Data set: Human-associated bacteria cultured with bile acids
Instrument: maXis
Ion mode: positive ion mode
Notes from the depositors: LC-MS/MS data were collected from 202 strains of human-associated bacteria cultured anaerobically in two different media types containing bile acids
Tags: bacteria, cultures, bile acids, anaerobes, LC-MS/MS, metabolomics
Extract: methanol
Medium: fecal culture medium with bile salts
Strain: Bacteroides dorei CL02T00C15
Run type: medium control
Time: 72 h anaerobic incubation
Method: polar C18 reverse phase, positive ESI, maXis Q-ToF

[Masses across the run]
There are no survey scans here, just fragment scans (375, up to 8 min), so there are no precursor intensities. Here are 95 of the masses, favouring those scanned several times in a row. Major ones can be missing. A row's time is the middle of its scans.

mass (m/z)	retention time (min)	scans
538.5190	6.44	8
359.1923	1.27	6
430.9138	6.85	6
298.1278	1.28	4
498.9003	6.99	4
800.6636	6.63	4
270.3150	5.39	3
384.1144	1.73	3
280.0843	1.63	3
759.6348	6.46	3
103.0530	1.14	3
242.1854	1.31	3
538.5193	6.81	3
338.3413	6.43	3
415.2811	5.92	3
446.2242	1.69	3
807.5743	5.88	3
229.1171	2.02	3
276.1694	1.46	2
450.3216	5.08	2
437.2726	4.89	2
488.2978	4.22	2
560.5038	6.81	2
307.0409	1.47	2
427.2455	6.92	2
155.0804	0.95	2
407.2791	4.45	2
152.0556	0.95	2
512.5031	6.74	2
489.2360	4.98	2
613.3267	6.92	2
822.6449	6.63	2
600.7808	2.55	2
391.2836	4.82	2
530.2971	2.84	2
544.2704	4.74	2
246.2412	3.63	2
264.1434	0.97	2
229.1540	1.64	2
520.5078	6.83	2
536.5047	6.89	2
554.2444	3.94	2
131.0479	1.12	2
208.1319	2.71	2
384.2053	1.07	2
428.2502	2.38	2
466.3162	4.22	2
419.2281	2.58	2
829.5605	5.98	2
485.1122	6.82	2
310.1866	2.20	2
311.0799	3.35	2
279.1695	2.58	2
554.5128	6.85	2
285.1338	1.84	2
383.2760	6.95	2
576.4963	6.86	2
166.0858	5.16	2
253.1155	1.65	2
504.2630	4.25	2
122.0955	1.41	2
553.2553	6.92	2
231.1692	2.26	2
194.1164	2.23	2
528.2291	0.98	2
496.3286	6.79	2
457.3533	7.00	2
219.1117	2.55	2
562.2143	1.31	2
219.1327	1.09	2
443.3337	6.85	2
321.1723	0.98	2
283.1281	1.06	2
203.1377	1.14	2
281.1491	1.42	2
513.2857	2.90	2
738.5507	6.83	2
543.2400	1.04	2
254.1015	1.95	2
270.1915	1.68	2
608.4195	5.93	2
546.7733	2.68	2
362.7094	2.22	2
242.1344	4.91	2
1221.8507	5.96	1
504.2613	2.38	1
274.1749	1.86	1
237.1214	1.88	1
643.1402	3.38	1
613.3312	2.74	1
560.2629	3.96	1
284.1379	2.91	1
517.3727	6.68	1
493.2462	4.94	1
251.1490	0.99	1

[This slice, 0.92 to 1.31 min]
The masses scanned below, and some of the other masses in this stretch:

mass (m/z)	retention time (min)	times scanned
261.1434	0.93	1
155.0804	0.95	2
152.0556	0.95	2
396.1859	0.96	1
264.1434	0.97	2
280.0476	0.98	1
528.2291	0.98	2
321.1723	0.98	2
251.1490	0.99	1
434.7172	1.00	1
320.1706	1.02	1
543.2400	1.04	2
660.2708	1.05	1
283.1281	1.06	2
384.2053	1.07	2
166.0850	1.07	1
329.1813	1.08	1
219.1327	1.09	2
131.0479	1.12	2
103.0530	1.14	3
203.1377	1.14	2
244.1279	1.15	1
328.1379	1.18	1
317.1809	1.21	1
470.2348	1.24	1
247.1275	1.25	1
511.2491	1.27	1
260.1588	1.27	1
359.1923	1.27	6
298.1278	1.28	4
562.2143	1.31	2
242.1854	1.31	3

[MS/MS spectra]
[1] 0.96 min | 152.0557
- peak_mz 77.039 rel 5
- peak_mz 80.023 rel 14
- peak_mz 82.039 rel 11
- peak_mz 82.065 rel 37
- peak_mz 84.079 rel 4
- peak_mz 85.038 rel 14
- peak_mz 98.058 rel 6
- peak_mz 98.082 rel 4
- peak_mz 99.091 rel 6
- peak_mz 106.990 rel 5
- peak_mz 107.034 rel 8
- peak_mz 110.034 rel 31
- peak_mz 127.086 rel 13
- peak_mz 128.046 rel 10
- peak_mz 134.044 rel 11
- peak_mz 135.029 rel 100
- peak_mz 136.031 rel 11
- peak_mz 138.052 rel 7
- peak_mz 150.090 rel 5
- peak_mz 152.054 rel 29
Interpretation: Ion formula C5H6N5O+; adduct and structure open. A better scan would help confirm this.
Fragment ions: 135.029: C5H3N4O+ (NH3 lost) | 110.034: C4H4N3O+ (CH2N2 lost) | 82.039: C3H4N3+ (C2H2N2O lost)

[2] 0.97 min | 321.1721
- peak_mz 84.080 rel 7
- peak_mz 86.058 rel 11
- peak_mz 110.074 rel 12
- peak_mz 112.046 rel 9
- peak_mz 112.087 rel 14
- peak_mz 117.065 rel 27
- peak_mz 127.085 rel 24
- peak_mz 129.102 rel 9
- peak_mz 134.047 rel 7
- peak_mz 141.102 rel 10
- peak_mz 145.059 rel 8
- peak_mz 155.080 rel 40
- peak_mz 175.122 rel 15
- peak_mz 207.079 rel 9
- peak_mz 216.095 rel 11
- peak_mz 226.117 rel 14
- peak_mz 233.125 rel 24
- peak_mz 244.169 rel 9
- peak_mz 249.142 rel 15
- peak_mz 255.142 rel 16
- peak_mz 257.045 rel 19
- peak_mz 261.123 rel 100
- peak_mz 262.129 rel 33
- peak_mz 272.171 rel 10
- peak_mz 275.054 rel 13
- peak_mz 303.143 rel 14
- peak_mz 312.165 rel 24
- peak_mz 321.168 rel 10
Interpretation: Small ions: 84.080 C5H10N+. No confident formula. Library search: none.

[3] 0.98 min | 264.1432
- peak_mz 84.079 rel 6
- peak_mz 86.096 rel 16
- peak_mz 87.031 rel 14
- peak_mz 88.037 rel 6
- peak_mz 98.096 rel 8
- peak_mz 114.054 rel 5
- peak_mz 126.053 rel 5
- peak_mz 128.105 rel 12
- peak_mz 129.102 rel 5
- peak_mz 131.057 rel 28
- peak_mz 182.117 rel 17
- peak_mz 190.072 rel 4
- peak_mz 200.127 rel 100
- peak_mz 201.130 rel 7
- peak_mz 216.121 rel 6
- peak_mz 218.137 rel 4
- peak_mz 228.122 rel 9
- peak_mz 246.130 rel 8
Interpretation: Ion formula C11H22NO6+; adduct and structure open. A better scan would help confirm this.
Fragment ions: 228.122: C11H18NO4+ (2 H2O lost) | 200.127: C10H18NO3+ (CH2O2 + H2O lost) | 190.072: C7H12NO5+ (C4H10O lost) | 182.117: C10H16NO2+ | 98.096: C6H12N+ (C5H10O6 lost) | 86.096: C5H12N+ (C6H10O6 lost)

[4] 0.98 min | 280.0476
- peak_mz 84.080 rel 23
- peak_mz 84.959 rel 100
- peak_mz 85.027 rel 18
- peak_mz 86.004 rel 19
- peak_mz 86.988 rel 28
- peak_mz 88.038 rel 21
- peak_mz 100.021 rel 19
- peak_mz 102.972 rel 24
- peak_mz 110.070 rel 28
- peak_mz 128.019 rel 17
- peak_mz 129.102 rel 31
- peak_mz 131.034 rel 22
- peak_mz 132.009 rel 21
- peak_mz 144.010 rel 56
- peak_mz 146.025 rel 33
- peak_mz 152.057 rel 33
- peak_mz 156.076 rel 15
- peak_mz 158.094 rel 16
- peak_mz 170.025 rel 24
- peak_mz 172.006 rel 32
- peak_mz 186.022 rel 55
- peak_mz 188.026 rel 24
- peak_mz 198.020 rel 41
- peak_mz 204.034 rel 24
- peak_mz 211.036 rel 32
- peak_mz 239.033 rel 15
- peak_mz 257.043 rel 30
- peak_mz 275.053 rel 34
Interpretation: Ion formula probably C9H14NO7S+. A better scan would help confirm this.

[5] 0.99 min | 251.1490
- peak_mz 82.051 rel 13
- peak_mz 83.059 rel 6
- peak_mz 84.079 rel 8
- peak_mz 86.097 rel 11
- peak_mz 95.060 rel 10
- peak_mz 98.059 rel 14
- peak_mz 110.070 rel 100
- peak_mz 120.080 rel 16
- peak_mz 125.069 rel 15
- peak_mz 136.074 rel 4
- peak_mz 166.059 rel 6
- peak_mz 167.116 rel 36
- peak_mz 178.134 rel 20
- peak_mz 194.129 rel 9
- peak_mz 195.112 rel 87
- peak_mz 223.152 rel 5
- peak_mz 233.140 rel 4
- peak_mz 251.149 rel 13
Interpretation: Ion formula probably C12H19N4O2+. May be an in-source fragment.

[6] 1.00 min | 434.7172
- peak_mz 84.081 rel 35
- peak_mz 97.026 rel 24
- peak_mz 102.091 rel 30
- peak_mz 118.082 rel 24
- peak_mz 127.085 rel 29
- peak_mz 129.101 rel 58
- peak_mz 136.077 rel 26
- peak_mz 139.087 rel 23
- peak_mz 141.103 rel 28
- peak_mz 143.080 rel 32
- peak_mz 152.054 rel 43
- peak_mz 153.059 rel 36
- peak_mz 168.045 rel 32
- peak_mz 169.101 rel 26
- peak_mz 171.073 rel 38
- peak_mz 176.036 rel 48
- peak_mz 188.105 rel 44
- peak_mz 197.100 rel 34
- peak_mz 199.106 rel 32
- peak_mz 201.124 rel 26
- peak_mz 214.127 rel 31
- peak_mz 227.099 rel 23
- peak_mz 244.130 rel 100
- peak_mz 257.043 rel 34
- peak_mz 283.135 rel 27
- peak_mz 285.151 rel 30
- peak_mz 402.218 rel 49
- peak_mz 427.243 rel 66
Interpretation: Small ions: 169.101 C13H13+, 141.103 C7H13N2O+, 139.087 C7H11N2O+, 102.091 C5H12NO+, 84.081 C5H10N+. Possible markers: 84.081 (lysine or pipecolate immonium). No confident formula. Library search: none.

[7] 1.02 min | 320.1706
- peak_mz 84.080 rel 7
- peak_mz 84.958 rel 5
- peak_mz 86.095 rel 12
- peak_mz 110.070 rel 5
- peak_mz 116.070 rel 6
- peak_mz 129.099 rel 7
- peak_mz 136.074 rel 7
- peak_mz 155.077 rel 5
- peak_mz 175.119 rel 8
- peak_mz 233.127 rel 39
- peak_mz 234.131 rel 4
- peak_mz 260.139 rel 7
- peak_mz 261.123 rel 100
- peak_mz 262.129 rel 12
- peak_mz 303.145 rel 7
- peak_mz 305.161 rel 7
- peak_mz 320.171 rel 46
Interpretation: Tentatively N=C(N)NCCCC1NC(=O)C(Cc2ccc(O)cc2)NC1=O or a related isomer (C15H21N5O3, [M+H]+).
Fragment ions: 320.171: precursor | 303.145: C15H19N4O3+ (NH3 lost) | 261.123: C14H17N2O3+ (CH5N3 lost) | 260.139: C14H18N3O2+ (CH4N2O lost) | 233.127: C11H15N5O+• | 175.119: C6H15N4O2+ (C9H7NO lost) | 84.080: C5H10N+

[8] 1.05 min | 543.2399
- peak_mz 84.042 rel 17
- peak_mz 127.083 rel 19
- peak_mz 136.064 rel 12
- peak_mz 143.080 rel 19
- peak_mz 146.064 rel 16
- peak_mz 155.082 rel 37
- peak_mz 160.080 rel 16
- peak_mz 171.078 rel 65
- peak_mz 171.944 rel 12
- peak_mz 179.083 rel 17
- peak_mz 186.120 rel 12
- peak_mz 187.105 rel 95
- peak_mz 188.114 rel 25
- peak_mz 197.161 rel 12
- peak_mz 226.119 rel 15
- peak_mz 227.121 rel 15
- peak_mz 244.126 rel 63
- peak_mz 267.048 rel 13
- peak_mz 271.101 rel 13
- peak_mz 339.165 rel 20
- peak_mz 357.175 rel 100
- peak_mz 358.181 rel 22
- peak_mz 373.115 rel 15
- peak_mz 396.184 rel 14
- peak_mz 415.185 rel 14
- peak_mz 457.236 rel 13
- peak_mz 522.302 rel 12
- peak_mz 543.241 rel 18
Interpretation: Ion C22H35N6O10+, likely [M+H]+ of C22H34N6O10; structure open. A better scan would help confirm this.
Fragment ions: 543.241: precursor | 373.115: C19H19NO7+• | 271.101: C9H19O9+ | 267.048: C8H7N6O5+ | 244.126: C5H18N5O6+ | 226.119: C10H16N3O3+ | 188.114: C6H14N5O2+ | 171.078: C10H9N3+• | 155.082: C7H11N2O2+ | 136.064: C7H8N2O+•

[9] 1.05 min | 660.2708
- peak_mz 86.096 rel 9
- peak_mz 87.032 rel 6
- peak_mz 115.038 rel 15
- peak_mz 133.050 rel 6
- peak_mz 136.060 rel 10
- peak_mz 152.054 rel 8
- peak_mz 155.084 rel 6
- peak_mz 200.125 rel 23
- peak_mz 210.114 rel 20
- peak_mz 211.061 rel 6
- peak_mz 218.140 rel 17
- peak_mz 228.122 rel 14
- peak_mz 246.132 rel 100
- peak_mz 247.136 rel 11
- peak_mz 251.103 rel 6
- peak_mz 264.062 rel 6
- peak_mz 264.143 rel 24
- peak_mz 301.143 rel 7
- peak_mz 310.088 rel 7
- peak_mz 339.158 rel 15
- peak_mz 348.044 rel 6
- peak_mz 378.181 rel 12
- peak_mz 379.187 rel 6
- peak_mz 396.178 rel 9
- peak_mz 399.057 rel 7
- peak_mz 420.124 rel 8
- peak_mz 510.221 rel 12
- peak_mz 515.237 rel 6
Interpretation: Small ions: 115.038 C5H7O3+, 86.096 C5H12N+. No confident formula. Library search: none.

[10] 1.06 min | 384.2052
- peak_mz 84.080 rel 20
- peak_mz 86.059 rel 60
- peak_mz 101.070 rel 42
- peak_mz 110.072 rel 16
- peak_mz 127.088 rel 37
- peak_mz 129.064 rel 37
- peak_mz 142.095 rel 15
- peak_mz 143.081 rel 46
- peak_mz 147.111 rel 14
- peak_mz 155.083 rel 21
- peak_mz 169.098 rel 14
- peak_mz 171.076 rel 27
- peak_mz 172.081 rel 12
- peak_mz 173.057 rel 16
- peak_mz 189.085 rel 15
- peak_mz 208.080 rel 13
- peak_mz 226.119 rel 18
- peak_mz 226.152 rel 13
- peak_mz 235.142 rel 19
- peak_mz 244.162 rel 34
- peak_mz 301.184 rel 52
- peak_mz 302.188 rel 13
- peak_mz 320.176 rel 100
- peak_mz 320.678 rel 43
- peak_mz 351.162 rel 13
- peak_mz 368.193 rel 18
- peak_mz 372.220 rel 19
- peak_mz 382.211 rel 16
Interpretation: Small ions: 171.076 C7H11N2O3+, 143.081 C6H11N2O2+, 127.088 C6H11N2O+, 101.070 C4H9N2O+, 86.059 C4H8NO+, 84.080 C5H10N+. Possible markers: 84.080 (lysine or pipecolate immonium). No confident formula. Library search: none.

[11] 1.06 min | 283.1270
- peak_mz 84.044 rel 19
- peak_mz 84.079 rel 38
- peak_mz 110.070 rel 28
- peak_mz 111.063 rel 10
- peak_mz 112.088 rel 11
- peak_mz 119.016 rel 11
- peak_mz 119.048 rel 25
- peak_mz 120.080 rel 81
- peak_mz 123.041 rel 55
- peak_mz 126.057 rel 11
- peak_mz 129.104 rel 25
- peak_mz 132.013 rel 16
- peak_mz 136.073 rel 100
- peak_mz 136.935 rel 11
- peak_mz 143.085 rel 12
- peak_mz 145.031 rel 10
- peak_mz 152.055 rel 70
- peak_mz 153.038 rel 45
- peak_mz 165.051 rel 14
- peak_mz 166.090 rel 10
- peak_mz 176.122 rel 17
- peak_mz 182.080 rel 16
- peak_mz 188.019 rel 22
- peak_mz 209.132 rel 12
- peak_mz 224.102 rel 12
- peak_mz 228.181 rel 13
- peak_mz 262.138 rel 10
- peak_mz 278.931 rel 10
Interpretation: Ion formula probably C13H19N2O5+. A better scan would help confirm this.

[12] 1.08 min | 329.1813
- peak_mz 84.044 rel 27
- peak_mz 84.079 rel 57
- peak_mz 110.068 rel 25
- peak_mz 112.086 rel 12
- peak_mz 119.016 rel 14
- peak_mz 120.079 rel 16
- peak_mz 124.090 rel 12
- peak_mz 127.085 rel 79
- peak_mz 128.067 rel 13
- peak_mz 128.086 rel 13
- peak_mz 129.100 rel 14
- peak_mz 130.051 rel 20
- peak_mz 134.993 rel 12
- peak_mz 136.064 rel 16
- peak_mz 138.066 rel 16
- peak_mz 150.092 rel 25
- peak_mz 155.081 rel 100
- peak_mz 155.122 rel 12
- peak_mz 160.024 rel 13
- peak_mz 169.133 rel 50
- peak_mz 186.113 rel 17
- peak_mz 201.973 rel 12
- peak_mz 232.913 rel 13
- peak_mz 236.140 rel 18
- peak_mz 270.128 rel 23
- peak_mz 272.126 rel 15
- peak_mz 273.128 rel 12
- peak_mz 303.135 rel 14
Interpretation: Ion formula probably C14H25N4O5+. A better scan would help confirm this.

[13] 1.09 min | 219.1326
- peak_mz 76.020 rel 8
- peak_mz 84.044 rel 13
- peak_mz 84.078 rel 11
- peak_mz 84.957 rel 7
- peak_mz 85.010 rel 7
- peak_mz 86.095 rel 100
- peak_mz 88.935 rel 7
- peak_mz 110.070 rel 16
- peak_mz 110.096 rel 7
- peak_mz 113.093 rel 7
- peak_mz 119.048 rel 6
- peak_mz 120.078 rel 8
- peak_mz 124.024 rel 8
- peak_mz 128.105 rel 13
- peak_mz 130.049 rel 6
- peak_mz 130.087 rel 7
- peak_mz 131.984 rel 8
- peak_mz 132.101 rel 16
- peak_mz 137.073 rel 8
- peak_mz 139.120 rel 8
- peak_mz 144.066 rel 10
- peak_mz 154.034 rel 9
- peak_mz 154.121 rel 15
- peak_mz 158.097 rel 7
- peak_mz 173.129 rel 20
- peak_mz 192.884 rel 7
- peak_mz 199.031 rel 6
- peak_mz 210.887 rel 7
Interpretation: Ion formula C9H19N2O4+; adduct and structure open. A better scan would help confirm this.

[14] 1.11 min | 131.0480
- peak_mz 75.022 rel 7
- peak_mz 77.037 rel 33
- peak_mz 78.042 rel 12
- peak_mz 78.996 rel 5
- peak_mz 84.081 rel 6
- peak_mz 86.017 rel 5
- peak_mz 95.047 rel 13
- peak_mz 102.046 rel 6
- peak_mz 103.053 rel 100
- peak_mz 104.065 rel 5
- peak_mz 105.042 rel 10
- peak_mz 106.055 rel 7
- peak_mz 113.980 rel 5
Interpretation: Precursor loses CO to 103.053. Small ions: 103.053 C8H7+, 84.081 C5H10N+. No confident formula. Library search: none.

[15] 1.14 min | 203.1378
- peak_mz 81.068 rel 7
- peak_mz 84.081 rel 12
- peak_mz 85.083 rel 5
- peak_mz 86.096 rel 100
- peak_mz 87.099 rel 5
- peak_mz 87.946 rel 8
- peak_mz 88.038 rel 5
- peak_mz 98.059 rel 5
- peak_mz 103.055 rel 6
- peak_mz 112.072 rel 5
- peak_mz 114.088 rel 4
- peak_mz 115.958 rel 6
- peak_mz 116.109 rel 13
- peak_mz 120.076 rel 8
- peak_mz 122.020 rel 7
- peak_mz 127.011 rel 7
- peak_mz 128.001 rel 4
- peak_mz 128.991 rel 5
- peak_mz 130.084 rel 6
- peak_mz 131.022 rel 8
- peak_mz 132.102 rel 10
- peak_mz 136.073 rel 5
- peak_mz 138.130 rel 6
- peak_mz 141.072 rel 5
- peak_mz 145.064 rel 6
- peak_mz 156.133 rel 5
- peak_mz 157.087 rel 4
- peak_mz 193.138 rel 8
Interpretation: Ion C9H19N2O3+, likely [M+H]+ of C9H18N2O3; structure open. A better scan would help confirm this.
Fragment ions: 132.102: C6H14NO2+ (C3H5NO lost) | 98.059: C5H8NO+ (C4H11NO2 lost) | 86.096: C5H12N+ (C4H7NO3 lost) | 84.081: C5H10N+ (C4H9NO3 lost)
Possible structures for C9H18N2O3 [M+H]+ (probability): Ala-Ile, CCC(C)C(NC(=O)C(C)N)C(=O)O: 0.13 | 2-(3-aminopropanoylamino)-3-methylpentanoic acid, CCC(C)C(NC(=O)CCN)C(=O)O: 0.06 | Ala-Leu, CC(C)CC(NC(=O)C(C)N)C(=O)O: 0.04 | other: 0.77

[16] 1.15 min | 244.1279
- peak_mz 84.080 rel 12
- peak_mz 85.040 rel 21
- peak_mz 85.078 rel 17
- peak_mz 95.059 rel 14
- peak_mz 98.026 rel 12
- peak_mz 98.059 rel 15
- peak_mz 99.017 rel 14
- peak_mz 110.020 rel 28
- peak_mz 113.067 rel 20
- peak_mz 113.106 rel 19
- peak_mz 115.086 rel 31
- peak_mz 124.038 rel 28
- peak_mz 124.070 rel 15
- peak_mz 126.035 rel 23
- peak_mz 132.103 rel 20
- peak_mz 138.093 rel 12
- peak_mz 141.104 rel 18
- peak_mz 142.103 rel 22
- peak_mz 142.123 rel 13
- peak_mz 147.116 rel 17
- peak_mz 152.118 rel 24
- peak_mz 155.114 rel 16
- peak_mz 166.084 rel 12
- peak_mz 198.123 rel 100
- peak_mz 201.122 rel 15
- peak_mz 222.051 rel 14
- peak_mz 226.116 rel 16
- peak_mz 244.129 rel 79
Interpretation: Ion formula probably C10H18N3O4+. A better scan would help confirm this.

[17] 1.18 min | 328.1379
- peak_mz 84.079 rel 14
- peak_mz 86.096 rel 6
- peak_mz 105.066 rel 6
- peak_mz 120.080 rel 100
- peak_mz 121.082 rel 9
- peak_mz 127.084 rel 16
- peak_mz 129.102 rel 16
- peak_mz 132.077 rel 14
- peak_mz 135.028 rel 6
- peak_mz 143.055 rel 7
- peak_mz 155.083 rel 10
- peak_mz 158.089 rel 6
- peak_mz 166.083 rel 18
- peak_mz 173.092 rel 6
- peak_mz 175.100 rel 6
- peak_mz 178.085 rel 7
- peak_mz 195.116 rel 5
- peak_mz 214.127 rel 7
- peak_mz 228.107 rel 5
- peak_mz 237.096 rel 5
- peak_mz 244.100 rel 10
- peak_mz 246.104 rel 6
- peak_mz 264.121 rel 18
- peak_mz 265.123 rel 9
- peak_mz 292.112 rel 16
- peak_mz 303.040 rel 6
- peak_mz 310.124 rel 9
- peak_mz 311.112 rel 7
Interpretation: Ion C15H22NO7+, likely [M+H]+ of C15H21NO7; structure open. A better scan would help confirm this.
Fragment ions: 311.112: C15H19O7+ (NH3 lost) | 237.096: C9H17O7+ (C6H5N lost) | 228.107: C7H18NO7+ (C8H4 lost) | 178.085: C10H12NO2+ (C5H10O5 lost) | 120.080: C8H10N+ | 86.096: C5H12N+

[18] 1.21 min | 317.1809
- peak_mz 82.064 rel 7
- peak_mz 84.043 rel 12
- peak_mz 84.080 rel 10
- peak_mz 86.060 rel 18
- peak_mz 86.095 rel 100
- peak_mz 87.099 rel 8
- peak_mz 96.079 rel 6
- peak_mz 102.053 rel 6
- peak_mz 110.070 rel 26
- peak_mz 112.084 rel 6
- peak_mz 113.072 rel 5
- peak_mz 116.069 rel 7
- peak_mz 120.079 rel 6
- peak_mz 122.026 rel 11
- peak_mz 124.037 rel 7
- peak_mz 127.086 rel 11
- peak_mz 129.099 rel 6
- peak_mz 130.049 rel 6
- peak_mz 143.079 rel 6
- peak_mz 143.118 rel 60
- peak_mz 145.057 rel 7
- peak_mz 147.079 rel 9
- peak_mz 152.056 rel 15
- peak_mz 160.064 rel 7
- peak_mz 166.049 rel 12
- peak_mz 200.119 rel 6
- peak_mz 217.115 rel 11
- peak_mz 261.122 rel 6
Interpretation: Ion formula probably C13H25N4O5+. A better scan would help confirm this.

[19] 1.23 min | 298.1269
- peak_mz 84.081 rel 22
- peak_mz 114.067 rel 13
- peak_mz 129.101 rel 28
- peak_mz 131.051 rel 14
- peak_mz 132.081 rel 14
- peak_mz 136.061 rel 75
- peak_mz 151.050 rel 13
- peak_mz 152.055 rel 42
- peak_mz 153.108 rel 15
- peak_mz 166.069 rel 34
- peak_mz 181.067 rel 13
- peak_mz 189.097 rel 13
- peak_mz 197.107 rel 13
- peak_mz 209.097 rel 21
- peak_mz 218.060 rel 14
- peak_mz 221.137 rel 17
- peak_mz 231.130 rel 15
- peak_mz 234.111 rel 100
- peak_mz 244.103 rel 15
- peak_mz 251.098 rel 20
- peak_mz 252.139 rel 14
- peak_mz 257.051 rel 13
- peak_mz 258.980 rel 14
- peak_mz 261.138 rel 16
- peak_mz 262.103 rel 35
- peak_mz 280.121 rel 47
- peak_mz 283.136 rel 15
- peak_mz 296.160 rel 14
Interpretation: Ion formula C14H20NO6+; adduct and structure open. A better scan would help confirm this. Much of the strong signal is not assigned to this ion.

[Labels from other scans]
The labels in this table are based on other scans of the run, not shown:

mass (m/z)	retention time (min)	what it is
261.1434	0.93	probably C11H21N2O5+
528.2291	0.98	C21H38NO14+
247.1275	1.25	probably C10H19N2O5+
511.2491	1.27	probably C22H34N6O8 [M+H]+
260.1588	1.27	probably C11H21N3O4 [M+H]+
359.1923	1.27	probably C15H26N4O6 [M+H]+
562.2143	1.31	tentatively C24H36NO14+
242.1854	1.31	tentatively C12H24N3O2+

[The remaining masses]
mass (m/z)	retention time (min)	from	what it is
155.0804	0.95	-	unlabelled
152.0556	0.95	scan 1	probably C5H6N5O+
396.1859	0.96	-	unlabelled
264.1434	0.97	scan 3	probably C11H22NO6+
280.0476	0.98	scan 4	tentatively C9H14NO7S+
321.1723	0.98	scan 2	unlabelled
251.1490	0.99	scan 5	tentatively C12H19N4O2+
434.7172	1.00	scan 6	unlabelled
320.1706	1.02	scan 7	tentatively N=C(N)NCCCC1NC(=O)C(Cc2ccc(O)cc2)NC1=O or an isomer, C15H21N5O3 [M+H]+
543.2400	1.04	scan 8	probably C22H34N6O10 [M+H]+
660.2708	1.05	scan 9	unlabelled
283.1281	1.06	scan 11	tentatively C13H19N2O5+
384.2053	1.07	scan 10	unlabelled
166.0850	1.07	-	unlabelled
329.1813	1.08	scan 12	tentatively C14H25N4O5+
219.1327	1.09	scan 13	probably C9H19N2O4+
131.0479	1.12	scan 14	unlabelled
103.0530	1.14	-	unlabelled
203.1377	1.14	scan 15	probably C9H18N2O3 [M+H]+
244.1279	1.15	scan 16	tentatively C10H18N3O4+
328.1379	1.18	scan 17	probably C15H21NO7 [M+H]+
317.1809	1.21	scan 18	tentatively C13H25N4O5+
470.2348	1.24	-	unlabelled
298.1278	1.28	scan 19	probably C14H20NO6+ (the spectrum may be mixed)